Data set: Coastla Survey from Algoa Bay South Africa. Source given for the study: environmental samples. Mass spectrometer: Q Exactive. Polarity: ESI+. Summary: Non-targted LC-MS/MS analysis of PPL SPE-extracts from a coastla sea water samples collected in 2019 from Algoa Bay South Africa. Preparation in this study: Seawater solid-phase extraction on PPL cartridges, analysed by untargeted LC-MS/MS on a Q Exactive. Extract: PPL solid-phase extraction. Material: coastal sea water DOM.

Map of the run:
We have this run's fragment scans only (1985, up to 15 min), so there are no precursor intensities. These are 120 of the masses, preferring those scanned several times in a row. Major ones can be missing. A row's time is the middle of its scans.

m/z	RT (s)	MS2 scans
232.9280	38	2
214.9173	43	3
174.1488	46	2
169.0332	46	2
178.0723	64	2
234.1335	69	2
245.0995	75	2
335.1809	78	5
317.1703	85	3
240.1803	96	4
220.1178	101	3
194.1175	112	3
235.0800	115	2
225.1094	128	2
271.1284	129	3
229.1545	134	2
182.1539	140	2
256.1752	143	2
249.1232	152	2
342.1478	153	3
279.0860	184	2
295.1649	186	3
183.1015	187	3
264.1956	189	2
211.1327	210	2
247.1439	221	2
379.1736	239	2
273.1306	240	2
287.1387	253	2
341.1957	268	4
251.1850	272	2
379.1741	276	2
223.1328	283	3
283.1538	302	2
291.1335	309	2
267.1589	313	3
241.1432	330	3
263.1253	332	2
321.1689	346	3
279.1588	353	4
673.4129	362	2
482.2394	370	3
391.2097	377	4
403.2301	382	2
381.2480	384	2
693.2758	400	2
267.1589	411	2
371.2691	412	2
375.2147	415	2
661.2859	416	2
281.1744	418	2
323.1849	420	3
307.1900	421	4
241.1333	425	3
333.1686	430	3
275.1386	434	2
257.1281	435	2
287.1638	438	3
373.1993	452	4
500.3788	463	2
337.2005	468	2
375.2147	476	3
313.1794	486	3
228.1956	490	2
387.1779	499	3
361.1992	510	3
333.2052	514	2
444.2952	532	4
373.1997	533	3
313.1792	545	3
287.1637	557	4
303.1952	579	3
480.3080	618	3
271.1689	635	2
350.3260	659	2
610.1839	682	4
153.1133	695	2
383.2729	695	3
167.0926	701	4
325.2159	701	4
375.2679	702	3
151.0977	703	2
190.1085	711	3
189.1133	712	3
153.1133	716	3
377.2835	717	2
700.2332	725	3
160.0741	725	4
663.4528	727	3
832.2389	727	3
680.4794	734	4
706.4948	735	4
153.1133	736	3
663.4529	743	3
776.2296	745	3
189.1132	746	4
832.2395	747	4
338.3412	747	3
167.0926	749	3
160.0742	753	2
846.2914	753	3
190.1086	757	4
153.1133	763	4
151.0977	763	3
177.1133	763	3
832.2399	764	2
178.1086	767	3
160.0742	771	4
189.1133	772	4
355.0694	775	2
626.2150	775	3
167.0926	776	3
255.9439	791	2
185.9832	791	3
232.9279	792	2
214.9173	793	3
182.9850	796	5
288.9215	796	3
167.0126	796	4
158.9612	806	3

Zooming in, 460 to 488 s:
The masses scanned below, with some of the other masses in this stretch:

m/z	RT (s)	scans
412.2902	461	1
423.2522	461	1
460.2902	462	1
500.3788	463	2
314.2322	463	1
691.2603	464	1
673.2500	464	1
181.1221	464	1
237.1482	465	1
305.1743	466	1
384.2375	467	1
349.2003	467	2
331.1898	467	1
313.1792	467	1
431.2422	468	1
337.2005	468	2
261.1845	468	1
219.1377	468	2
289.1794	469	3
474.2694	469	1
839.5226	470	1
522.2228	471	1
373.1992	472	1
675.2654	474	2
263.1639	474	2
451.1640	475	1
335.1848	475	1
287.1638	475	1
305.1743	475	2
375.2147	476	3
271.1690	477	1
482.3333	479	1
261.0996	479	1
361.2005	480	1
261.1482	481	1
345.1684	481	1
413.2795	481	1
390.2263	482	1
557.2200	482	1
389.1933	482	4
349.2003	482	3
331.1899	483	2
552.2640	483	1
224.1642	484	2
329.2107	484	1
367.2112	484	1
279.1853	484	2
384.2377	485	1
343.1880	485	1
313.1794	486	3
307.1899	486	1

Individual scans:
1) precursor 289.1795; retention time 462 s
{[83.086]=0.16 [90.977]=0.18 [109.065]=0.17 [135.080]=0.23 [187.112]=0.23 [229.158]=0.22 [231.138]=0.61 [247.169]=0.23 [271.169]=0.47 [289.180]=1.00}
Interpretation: The ion is C18H25O3+.
Fragment ions: 83.086: C6H11+; 109.065: C7H9O+ (loss of C11H16O2); 135.080: C9H11O+ (loss of C9H14O2); 187.112: C13H15O+ (loss of C5H10O2); 229.158: C16H21O+ (loss of C2H4O2); 231.138: C15H19O2+ (loss of C3H6O); 247.169: C16H23O2+ (loss of C2H2O); 271.169: C18H23O2+ (loss of H2O); 289.180: precursor

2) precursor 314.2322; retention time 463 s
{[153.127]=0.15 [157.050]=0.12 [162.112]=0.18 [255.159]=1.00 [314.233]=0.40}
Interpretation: The ion is C17H32NO4+. Likely class: Fatty Acyls.
Fragment ions: 153.127: C10H17O+ (loss of C7H15NO3); 157.050: C7H9O4+ (loss of C10H23N); 162.112: C7H16NO3+ (loss of C10H16O); 255.159: C14H23O4+ (loss of C3H9N); 314.233: precursor

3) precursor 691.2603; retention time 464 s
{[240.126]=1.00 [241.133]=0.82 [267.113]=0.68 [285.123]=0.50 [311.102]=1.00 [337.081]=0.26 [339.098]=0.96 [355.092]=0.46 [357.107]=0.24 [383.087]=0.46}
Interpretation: Likely formula C35H38N4O11 ([M+H]+, ion C35H39N4O11+).
Fragment ions: 240.126: C15H16N2O+•; 241.133: C15H17N2O+; 267.113: C16H15N2O2+; 285.123: C16H17N2O3+; 311.102: C17H15N2O4+; 337.081: C18H13N2O5+; 339.098: C18H15N2O5+; 355.092: C18H15N2O6+; 357.107: C15H19NO9+•; 383.087: C19H15N2O7+

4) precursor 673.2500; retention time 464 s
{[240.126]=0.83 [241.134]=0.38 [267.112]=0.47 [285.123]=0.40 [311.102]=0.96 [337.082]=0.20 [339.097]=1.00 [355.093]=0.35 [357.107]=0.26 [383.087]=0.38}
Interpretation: Comes out with scan 3, and together they fit one molecule, C35H38N4O11, as [M+H]+ there and [M+H-H2O]+ here. So this ion is probably C35H37N4O10+.
Fragment ions: 240.126: C15H16N2O+•; 241.134: C15H17N2O+; 267.112: C16H15N2O2+; 285.123: C16H17N2O3+; 311.102: C17H15N2O4+; 337.082: C18H13N2O5+; 339.097: C18H15N2O5+; 355.093: C18H15N2O6+; 357.107: C18H17N2O6+; 383.087: C19H15N2O7+

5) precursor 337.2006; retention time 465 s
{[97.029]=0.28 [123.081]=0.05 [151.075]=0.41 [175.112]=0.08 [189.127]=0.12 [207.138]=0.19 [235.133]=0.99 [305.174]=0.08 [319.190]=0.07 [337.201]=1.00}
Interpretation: The ion is C19H29O5+.
Fragment ions: 97.029: C5H5O2+; 123.081: C8H11O+; 151.075: C9H11O2+ (loss of C10H18O3); 175.112: C12H15O+ (loss of C7H14O4); 189.127: C13H17O+ (loss of C6H12O4); 207.138: C13H19O2+ (loss of C6H10O3); 235.133: C14H19O3+ (loss of C5H10O2); 319.190: C19H27O4+ (loss of H2O); 337.201: precursor

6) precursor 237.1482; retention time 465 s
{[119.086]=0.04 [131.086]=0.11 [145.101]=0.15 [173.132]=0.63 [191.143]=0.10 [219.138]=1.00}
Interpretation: Likely formula C14H20O3 ([M+H]+, ion C14H21O3+).
Fragment ions: 119.086: C9H11+ (loss of C5H10O3); 131.086: C10H11+ (loss of C4H10O3); 145.101: C11H13+ (loss of C3H8O3); 173.132: C13H17+ (loss of CH2O2 + H2O); 191.143: C13H19O+ (loss of CH2O2); 219.138: C14H19O2+ (loss of H2O)

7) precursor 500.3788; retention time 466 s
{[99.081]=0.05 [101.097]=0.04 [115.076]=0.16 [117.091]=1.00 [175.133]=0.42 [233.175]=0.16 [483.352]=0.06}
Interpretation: [M+NH4]+ of C24H50O9, probably PPG (8), CC(O)COC(C)COC(C)COC(C)COC(C)COC(C)COC(C)COC(C)CO. Likely class: Organooxygen compounds.
Ranked candidates for C24H50O9 [M+NH4]+: PPG (8), CC(O)COC(C)COC(C)COC(C)COC(C)COC(C)COC(C)COC(C)CO, p=76%; OCCCOCCCOCCCOCCCOCCCOCCCOCCCOCCCO, p=5%; CC(O)COC(C)COC(C)COC(C)COCC(C)OCC(C)OCC(C)OCC(C)O, p=4%; not listed, p=15%
Fragment ions: 99.081: C6H11O+; 101.097: C6H13O+; 115.076: C6H11O2+; 117.091: C6H13O2+; 175.133: C9H19O3+; 233.175: C12H25O4+; 483.352: C24H51O9+ (loss of NH3)

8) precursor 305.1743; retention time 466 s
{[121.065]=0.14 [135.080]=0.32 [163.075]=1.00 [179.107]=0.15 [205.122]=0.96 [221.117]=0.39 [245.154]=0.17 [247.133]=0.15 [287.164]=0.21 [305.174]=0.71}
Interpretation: The ion is C18H25O4+.
Fragment ions: 121.065: C8H9O+ (loss of C10H16O3); 135.080: C9H11O+ (loss of C9H14O3); 163.075: C10H11O2+ (loss of C8H14O2); 179.107: C11H15O2+ (loss of C7H10O2); 205.122: C13H17O2+ (loss of C5H8O2); 221.117: C13H17O3+ (loss of C5H8O); 245.154: C16H21O2+ (loss of C2H4O2); 247.133: C15H19O3+ (loss of C3H6O); 287.164: C18H23O3+ (loss of H2O); 305.174: precursor

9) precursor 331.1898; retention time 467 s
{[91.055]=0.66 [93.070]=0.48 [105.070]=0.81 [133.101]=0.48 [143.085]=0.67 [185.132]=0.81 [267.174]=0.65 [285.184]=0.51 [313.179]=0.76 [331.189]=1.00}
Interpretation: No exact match. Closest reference: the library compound, CC1(C(=O)O)CCCC2(C)C1CCC13CC(CCC21)C1(CO)OC31 ([M+H-H2O]+ 317.2111), shifted by +13.9793 (+O -H2). Ion formula C20H27O4+. The formula is firmer than the structure.
Fragment ions: 91.055: C7H7+; 93.070: C7H9+; 105.070: C8H9+; 133.101: C10H13+ (loss of C10H14O4); 143.085: C11H11+ (loss of C9H16O4); 185.132: C14H17+ (loss of C6H10O4); 267.174: C19H23O+ (loss of CH2O2 + H2O); 285.184: C19H25O2+ (loss of CH2O2); 313.179: C20H25O3+ (loss of H2O); 331.189: precursor

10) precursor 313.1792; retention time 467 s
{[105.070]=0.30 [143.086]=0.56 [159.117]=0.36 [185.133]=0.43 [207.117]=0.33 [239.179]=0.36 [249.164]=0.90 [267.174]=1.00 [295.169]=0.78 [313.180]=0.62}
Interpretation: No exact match. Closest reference: a known compound, CC1(C(=O)O)CCCC2(C)C1CCC13CC(CCC21)C1(CO)OC31 ([M+H-H2O]+ 317.2111), shifted by -4.0313 (-H4). That gives C20H25O3+. The formula is firmer than the structure.
Fragment ions: 105.070: C8H9+; 143.086: C11H11+ (loss of C9H14O3); 159.117: C12H15+ (loss of C8H10O3); 185.133: C14H17+ (loss of C6H8O3); 207.117: C16H15+ (loss of C4H10O3); 239.179: C18H23+ (loss of C2H2O3); 249.164: C19H21+ (loss of CH2O2 + H2O); 267.174: C19H23O+ (loss of CH2O2); 295.169: C20H23O2+ (loss of H2O); 313.180: precursor

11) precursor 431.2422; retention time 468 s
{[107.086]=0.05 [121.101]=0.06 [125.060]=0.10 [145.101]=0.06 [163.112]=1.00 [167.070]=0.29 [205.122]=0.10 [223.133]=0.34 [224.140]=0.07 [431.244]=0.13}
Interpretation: The ion is C25H35O6+.
Fragment ions: 107.086: C8H11+; 121.101: C9H13+; 125.060: C7H9O2+; 145.101: C11H13+; 163.112: C11H15O+; 167.070: C9H11O3+; 205.122: C13H17O2+; 223.133: C13H19O3+; 431.244: precursor

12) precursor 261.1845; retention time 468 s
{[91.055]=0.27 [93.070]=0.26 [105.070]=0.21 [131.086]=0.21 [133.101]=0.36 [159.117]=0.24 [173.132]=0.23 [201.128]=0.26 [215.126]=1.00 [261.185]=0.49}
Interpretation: The ion is C17H25O2+.
Fragment ions: 91.055: C7H7+ (loss of C10H18O2); 93.070: C7H9+ (loss of C10H16O2); 105.070: C8H9+ (loss of C9H16O2); 131.086: C10H11+ (loss of C7H14O2); 133.101: C10H13+ (loss of C7H12O2); 159.117: C12H15+ (loss of C5H10O2); 173.132: C13H17+ (loss of C4H8O2); 201.128: C14H17O+ (loss of C3H8O); 261.185: precursor

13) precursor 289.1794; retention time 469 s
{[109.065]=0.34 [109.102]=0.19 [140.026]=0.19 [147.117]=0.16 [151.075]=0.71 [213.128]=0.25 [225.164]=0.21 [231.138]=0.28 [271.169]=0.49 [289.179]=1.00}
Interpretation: The ion is C18H25O3+.
Fragment ions: 109.065: C7H9O+ (loss of C11H16O2); 109.102: C8H13+ (loss of C10H12O3); 147.117: C11H15+ (loss of C7H10O3); 151.075: C9H11O2+ (loss of C9H14O); 213.128: C15H17O+ (loss of C3H8O2); 225.164: C17H21+ (loss of CH2O2 + H2O); 231.138: C15H19O2+ (loss of C3H6O); 271.169: C18H23O2+ (loss of H2O); 289.179: precursor

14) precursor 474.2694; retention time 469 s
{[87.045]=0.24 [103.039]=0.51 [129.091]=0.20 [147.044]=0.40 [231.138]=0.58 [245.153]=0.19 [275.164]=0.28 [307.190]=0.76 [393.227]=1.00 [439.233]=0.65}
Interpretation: Likely formula C23H36O9 ([M+NH4]+, ion C23H40NO9+).
Fragment ions: 87.045: C4H7O2+; 103.039: C4H7O3+; 129.091: C7H13O2+; 147.044: C9H7O2+; 231.138: C15H19O2+; 245.153: C16H21O2+; 307.190: C18H27O4+ (loss of C5H13NO5); 393.227: C22H33O6+; 439.233: C23H35O8+ (loss of H2O + NH3)

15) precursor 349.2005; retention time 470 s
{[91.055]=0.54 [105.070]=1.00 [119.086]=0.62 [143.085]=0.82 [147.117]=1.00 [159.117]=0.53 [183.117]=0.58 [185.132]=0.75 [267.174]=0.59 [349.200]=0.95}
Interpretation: The ion is C20H29O5+.
Fragment ions: 91.055: C7H7+; 105.070: C8H9+; 119.086: C9H11+; 143.085: C11H11+; 147.117: C11H15+; 159.117: C12H15+ (loss of C8H14O5); 183.117: C14H15+ (loss of C6H14O5); 185.132: C14H17+ (loss of C6H12O5); 267.174: C19H23O+; 349.200: precursor

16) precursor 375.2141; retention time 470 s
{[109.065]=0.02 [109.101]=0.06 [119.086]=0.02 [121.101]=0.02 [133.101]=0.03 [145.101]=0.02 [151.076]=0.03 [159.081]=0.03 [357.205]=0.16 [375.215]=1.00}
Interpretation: Likely formula C20H32O5 ([M+Na]+, ion C20H32NaO5+).
Fragment ions: 109.065: C7H9O+; 109.101: C8H13+; 119.086: C9H11+; 121.101: C9H13+; 133.101: C10H13+; 145.101: C11H13+; 151.076: C9H11O2+; 159.081: C11H11O+; 357.205: C20H30NaO4+ (loss of H2O); 375.215: precursor

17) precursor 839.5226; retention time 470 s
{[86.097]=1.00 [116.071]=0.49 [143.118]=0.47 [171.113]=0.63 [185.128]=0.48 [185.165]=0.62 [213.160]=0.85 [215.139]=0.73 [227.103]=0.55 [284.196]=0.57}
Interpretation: Fragments with one fitting formula: 171.113 C8H15N2O2+, 143.118 C7H15N2O+, 116.071 C5H10NO2+, 86.097 C5H12N+. Possible markers: 86.097 (leucine or isoleucine immonium).

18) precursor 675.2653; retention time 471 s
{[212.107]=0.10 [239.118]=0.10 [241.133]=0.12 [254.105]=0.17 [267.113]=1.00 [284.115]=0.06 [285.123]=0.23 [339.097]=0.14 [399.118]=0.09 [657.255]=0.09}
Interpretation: Likely formula C35H38N4O10 ([M+H]+, ion C35H39N4O10+).
Fragment ions: 212.107: C14H14NO+; 239.118: C15H15N2O+; 241.133: C15H17N2O+; 254.105: C15H14N2O2+•; 267.113: C16H15N2O2+; 285.123: C16H17N2O3+; 339.097: C18H15N2O5+; 399.118: C20H19N2O7+; 657.255: C35H37N4O9+ (loss of H2O)

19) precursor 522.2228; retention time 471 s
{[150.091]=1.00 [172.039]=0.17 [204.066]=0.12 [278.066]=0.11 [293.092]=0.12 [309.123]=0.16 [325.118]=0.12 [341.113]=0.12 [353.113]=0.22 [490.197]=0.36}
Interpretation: Likely formula C28H31N3O7 ([M+H]+, ion C28H32N3O7+).
Fragment ions: 150.091: C9H12NO+; 172.039: C10H6NO2+; 204.066: C11H10NO3+; 278.066: C13H12NO6+; 293.092: C17H13N2O3+; 309.123: C18H17N2O3+; 325.118: C18H17N2O4+ (loss of C10H15NO3); 341.113: C18H17N2O5+ (loss of C10H15NO2); 353.113: C19H17N2O5+ (loss of C9H15NO2); 490.197: C27H28N3O6+ (loss of CH4O)

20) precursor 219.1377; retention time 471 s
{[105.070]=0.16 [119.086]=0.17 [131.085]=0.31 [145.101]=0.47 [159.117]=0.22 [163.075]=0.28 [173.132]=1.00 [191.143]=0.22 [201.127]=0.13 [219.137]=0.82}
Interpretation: Level 3: related to the [M+H-H2O]+ ion of parthenolide, C=C1C(=O)OC2C1CCC(C)=CCCC1(C)OC21, with -C (-12.0000 Da). That gives C14H19O2+. Treat the relationship as a lead only.
Fragment ions: 105.070: C8H9+ (loss of C6H10O2); 119.086: C9H11+ (loss of C5H8O2); 131.085: C10H11+ (loss of C4H8O2); 145.101: C11H13+ (loss of C3H6O2); 159.117: C12H15+ (loss of C2H4O2); 163.075: C10H11O2+ (loss of C4H8); 173.132: C13H17+ (loss of CH2O2); 191.143: C13H19O+ (loss of CO); 201.127: C14H17O+ (loss of H2O); 219.137: precursor

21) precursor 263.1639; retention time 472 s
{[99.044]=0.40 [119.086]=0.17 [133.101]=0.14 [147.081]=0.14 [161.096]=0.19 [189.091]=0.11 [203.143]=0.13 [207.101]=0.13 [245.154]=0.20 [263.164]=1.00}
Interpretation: The ion is C16H23O3+.
Fragment ions: 99.044: C5H7O2+ (loss of C11H16O); 119.086: C9H11+ (loss of C7H12O3); 133.101: C10H13+ (loss of C6H10O3); 147.081: C10H11O+ (loss of C6H12O2); 161.096: C11H13O+ (loss of C5H10O2); 189.091: C12H13O2+ (loss of C4H10O); 203.143: C14H19O+ (loss of C2H4O2); 207.101: C12H15O3+ (loss of C4H8); 245.154: C16H21O2+ (loss of H2O); 263.164: precursor

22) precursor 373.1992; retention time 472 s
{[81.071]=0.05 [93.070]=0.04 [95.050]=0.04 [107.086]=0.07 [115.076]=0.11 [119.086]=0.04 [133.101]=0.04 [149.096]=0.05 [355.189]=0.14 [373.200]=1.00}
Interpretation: Ion formula probably C22H29O5+. This scan alone may not settle the call.
Fragment ions: 81.071: C6H9+; 93.070: C7H9+; 95.050: C6H7O+; 107.086: C8H11+; 115.076: C6H11O2+; 119.086: C9H11+; 133.101: C10H13+; 149.096: C10H13O+; 373.200: precursor

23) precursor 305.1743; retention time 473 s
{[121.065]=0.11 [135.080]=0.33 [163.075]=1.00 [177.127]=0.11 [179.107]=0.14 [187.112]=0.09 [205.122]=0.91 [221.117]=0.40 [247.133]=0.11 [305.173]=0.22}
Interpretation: The ion is C18H25O4+.
Fragment ions: 121.065: C8H9O+ (loss of C10H16O3); 135.080: C9H11O+ (loss of C9H14O3); 163.075: C10H11O2+ (loss of C8H14O2); 177.127: C12H17O+ (loss of C6H8O3); 179.107: C11H15O2+ (loss of C7H10O2); 187.112: C13H15O+ (loss of C5H10O3); 205.122: C13H17O2+ (loss of C5H8O2); 221.117: C13H17O3+ (loss of C5H8O); 247.133: C15H19O3+ (loss of C3H6O); 305.173: precursor

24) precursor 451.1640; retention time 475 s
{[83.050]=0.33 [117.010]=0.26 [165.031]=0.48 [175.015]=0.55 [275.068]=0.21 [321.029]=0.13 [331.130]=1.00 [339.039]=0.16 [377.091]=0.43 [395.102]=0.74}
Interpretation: Ion formula probably C19H33O8P2+.
Fragment ions: 83.050: C5H7O+; 165.031: C5H10O4P+; 175.015: C6H8O4P+; 321.029: C11H15O7P2+ (loss of C8H18O); 339.039: C11H17O8P2+ (loss of C8H16); 377.091: C15H23O7P2+ (loss of C4H10O); 395.102: C15H25O8P2+ (loss of C4H8)

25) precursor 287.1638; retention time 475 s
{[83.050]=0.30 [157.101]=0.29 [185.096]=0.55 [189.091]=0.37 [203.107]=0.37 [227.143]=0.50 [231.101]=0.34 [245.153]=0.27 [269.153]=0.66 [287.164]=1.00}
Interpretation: Level 3: related to the [M+H-H2O]+ ion of parthenolide, C=C1C(=O)OC2C1CCC(C)=CCCC1(C)OC21, with +C3H4O (+56.0262 Da). Ion formula C18H23O3+. The link is tentative.
Fragment ions: 157.101: C12H13+ (loss of C6H10O3); 185.096: C13H13O+ (loss of C5H10O2); 189.091: C12H13O2+ (loss of C6H10O); 203.107: C13H15O2+ (loss of C5H8O); 227.143: C16H19O+ (loss of C2H4O2); 231.101: C14H15O3+ (loss of C4H8); 245.153: C16H21O2+ (loss of C2H2O); 269.153: C18H21O2+ (loss of H2O); 287.164: precursor

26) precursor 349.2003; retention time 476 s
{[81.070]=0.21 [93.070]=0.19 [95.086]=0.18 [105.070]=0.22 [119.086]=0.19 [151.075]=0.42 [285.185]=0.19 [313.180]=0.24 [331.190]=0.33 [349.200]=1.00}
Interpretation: Likely formula C20H28O5 ([M+H]+, ion C20H29O5+).
Fragment ions: 81.070: C6H9+; 93.070: C7H9+; 95.086: C7H11+; 105.070: C8H9+; 119.086: C9H11+; 151.075: C9H11O2+ (loss of C11H18O3); 285.185: C19H25O2+ (loss of CH2O2 + H2O); 313.180: C20H25O3+ (loss of 2 H2O); 331.190: C20H27O4+ (loss of H2O); 349.200: precursor

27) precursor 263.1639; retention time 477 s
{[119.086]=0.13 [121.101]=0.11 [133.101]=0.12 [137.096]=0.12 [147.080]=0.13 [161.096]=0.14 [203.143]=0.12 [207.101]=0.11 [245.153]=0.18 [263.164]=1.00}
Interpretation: The ion is C16H23O3+.
Fragment ions: 119.086: C9H11+ (loss of C7H12O3); 121.101: C9H13+ (loss of C7H10O3); 133.101: C10H13+ (loss of C6H10O3); 137.096: C9H13O+ (loss of C7H10O2); 147.080: C10H11O+ (loss of C6H12O2); 161.096: C11H13O+ (loss of C5H10O2); 203.143: C14H19O+ (loss of C2H4O2); 207.101: C12H15O3+ (loss of C4H8); 245.153: C16H21O2+ (loss of H2O); 263.164: precursor

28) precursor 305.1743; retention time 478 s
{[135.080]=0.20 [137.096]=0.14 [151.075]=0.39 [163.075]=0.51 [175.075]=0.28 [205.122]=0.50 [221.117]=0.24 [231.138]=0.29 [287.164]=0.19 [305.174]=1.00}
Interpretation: The ion is C18H25O4+.
Fragment ions: 135.080: C9H11O+ (loss of C9H14O3); 137.096: C9H13O+ (loss of C9H12O3); 151.075: C9H11O2+ (loss of C9H14O2); 163.075: C10H11O2+ (loss of C8H14O2); 175.075: C11H11O2+ (loss of C7H14O2); 205.122: C13H17O2+ (loss of C5H8O2); 221.117: C13H17O3+ (loss of C5H8O); 231.138: C15H19O2+ (loss of C3H6O2); 287.164: C18H23O3+ (loss of H2O); 305.174: precursor

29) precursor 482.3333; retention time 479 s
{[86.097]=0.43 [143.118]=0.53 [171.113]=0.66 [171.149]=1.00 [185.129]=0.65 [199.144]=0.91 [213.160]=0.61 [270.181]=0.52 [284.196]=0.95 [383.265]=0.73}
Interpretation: Likely formula C24H43N5O5 ([M+H]+, ion C24H44N5O5+). Likely class: Carboxylic acids and derivatives.
Fragment ions: 86.097: C5H12N+; 143.118: C7H15N2O+; 171.113: C8H15N2O2+; 171.149: C9H19N2O+; 185.129: C9H17N2O2+; 199.144: C10H19N2O2+; 213.160: C11H21N2O2+; 270.181: C13H24N3O3+; 284.196: C14H26N3O3+ (loss of C10H18N2O2); 383.265: C19H35N4O4+ (loss of C5H9NO)

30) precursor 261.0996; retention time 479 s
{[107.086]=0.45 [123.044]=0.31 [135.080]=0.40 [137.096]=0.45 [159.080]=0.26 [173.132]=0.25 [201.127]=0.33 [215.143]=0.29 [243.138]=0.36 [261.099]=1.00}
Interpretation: Tentative formulas, best first: C10H18N2O4P+ 0.14. Fragments with one fitting formula: 137.096 C9H13O+, 135.080 C9H11O+, 123.044 C7H7O2+, 107.086 C8H11+.

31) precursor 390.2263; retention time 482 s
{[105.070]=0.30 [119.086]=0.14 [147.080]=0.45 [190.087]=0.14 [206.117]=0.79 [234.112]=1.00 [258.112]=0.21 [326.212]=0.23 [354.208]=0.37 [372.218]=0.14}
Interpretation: Ion formula probably C22H32NO5+.
Fragment ions: 105.070: C8H9+; 119.086: C9H11+; 147.080: C10H11O+; 190.087: C11H12NO2+; 206.117: C12H16NO2+ (loss of C10H16O3); 234.112: C13H16NO3+ (loss of C9H16O2); 258.112: C15H16NO3+ (loss of C7H16O2); 326.212: C21H28NO2+ (loss of CH2O2 + H2O); 354.208: C22H28NO3+ (loss of 2 H2O); 372.218: C22H30NO4+ (loss of H2O)

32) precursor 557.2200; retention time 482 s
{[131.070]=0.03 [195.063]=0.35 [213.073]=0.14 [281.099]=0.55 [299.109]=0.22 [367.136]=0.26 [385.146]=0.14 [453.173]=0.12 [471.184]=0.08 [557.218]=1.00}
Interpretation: [M+Na]+ of C24H38O13, probably CC(O)CC(=O)OC(C)CC(=O)OC(C)CC(=O)OC(C)CC(=O)OC(C)CC(=O)OC(C)CC(=O)O. Likely class: Carboxylic acids and derivatives.
Ranked candidates for C24H38O13 [M+Na]+: CC(O)CC(=O)OC(C)CC(=O)OC(C)CC(=O)OC(C)CC(=O)OC(C)CC(=O)OC(C)CC(=O)O, p=79%; not listed, p=21%
Fragment ions: 131.070: C6H11O3+ (*C(C)OC(=O)CC(C)O); 195.063: C8H12NaO4+; 213.073: C8H14NaO5+; 281.099: C12H18NaO6+; 367.136: C16H24NaO8+ (loss of C8H14O5); 385.146: C16H26NaO9+ (loss of C8H12O4); 453.173: C20H30NaO10+ (loss of C4H8O3); 471.184: C20H32NaO11+ (loss of C4H6O2); 557.218: precursor

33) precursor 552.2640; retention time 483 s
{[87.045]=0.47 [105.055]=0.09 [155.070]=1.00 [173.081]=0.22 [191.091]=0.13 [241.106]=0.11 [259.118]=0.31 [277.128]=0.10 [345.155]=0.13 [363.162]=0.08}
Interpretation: Elutes with scan 32, and together they fit one molecule, C24H38O13, as [M+Na]+ there and [M+NH4]+ here. [M+NH4]+ of C24H38O13, probably CC(O)CC(=O)OC(C)CC(=O)OC(C)CC(=O)OC(C)CC(=O)OC(C)CC(=O)OC(C)CC(=O)O. Likely class: Carboxylic acids and derivatives.
Ranked candidates for C24H38O13 [M+NH4]+: CC(O)CC(=O)OC(C)CC(=O)OC(C)CC(=O)OC(C)CC(=O)OC(C)CC(=O)OC(C)CC(=O)O, p=76%; not listed, p=24%
Fragment ions: 87.045: C4H7O2+; 105.055: C4H9O3+; 155.070: C8H11O3+; 173.081: C8H13O4+; 191.091: C8H15O5+; 259.118: C12H19O6+; 277.128: C12H21O7+; 345.155: C16H25O8+

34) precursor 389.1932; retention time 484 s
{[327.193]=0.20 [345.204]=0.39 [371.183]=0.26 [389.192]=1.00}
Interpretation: Ion formula probably C20H30NaO6+.
Fragment ions: 327.193: C19H28NaO3+ (loss of CH2O3); 345.204: C19H30NaO4+ (loss of CO2); 371.183: C20H28NaO5+ (loss of H2O); 389.192: precursor

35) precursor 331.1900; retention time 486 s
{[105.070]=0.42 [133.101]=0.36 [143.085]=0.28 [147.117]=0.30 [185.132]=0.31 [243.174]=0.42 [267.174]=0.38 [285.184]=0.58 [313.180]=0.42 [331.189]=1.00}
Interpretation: Level 3: related to the [M+H-H2O]+ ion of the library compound, CC1(C(=O)O)CCCC2(C)C1CCC13CC(CCC21)C1(CO)OC31, with +O -H2 (+13.9793 Da). That gives C20H27O4+. The scaffold is a hypothesis.
Fragment ions: 105.070: C8H9+; 133.101: C10H13+ (loss of C10H14O4); 143.085: C11H11+ (loss of C9H16O4); 147.117: C11H15+ (loss of C9H12O4); 185.132: C14H17+ (loss of C6H10O4); 267.174: C19H23O+ (loss of CH2O2 + H2O); 285.184: C19H25O2+ (loss of CH2O2); 313.180: C20H25O3+ (loss of H2O); 331.189: precursor

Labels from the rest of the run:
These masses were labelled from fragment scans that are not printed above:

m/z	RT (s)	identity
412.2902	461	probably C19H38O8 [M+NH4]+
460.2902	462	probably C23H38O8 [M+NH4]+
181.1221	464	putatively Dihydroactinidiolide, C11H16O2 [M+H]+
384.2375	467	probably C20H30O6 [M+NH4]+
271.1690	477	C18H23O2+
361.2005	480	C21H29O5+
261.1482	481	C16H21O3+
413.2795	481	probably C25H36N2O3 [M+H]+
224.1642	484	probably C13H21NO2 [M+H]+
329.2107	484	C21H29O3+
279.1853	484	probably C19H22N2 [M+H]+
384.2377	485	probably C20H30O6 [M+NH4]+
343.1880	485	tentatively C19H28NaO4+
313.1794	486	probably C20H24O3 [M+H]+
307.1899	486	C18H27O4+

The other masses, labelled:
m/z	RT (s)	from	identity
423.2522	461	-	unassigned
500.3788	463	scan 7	likely PPG (8), C24H50O9 [M+NH4]+, usually a lab contaminant
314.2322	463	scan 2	C17H32NO4+
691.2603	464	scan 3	probably C35H38N4O11 [M+H]+
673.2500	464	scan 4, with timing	probably [M+H-H2O]+ of the molecule that gives 691.2603 (C35H38N4O11)
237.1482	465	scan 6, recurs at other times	probably C14H20O3 [M+H]+ (perhaps background, or a peak's tail)
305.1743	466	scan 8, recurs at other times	C18H25O4+ (perhaps background, or a peak's tail)
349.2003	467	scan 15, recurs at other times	C20H29O5+ (perhaps background, or a peak's tail)
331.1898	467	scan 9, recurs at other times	C20H27O4+ (perhaps background, or a peak's tail)
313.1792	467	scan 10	C20H25O3+
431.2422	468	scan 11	C25H35O6+
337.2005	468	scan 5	C19H29O5+
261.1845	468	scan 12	C17H25O2+
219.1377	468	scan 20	C14H19O2+
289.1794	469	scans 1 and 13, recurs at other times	C18H25O3+ (perhaps background, or a peak's tail)
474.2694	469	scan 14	probably C23H36O9 [M+NH4]+
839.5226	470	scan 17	unassigned
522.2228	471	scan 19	probably C28H31N3O7 [M+H]+
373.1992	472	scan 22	tentatively C22H29O5+
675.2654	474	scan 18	probably C35H38N4O10 [M+H]+
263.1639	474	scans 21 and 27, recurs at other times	C16H23O3+ (perhaps background, or a peak's tail)
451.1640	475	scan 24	tentatively C19H33O8P2+
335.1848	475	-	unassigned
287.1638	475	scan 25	C18H23O3+
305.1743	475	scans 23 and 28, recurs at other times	C18H25O4+ (perhaps background, or a peak's tail)
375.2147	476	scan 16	probably C20H32O5 [M+Na]+
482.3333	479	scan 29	probably C24H43N5O5 [M+H]+
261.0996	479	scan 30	unassigned
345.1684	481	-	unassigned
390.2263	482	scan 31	tentatively C22H32NO5+
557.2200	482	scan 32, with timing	probably [M+Na]+ of the molecule that gives 552.2640 (C24H38O13), usually a lab contaminant
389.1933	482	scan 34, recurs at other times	tentatively C20H30NaO6+ (perhaps background, or a peak's tail)
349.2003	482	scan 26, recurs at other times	probably C20H28O5 [M+H]+ (perhaps background, or a peak's tail)
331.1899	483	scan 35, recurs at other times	C20H27O4+ (perhaps background, or a peak's tail)
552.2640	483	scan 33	likely CC(O)CC(=O)OC(C)CC(=O)OC(C)CC(=O)OC(C)CC(=O)OC(C)CC(=O)OC(C)CC(=O)O, C24H38O13 [M+NH4]+, usually a lab contaminant
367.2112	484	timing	probably [M+H]+ of the molecule that gives 384.2377 (C20H30O6)

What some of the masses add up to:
- At 464 s, 2 masses probably come from one molecule, C35H38N4O11: 691.2603 [M+H]+ and 673.2500 [M+H-H2O]+.
- At 483 s, 2 masses probably come from one molecule, likely CC(O)CC(=O)OC(C)CC(=O)OC(C)CC(=O)OC(C)CC(=O)OC(C)CC(=O)OC(C)CC(=O)O (C24H38O13), usually a lab contaminant: 552.2640 [M+NH4]+ and 557.2200 [M+Na]+.
- At 485 s, 2 masses probably come from one molecule, C20H30O6: 384.2377 [M+NH4]+ and 367.2112 [M+H]+.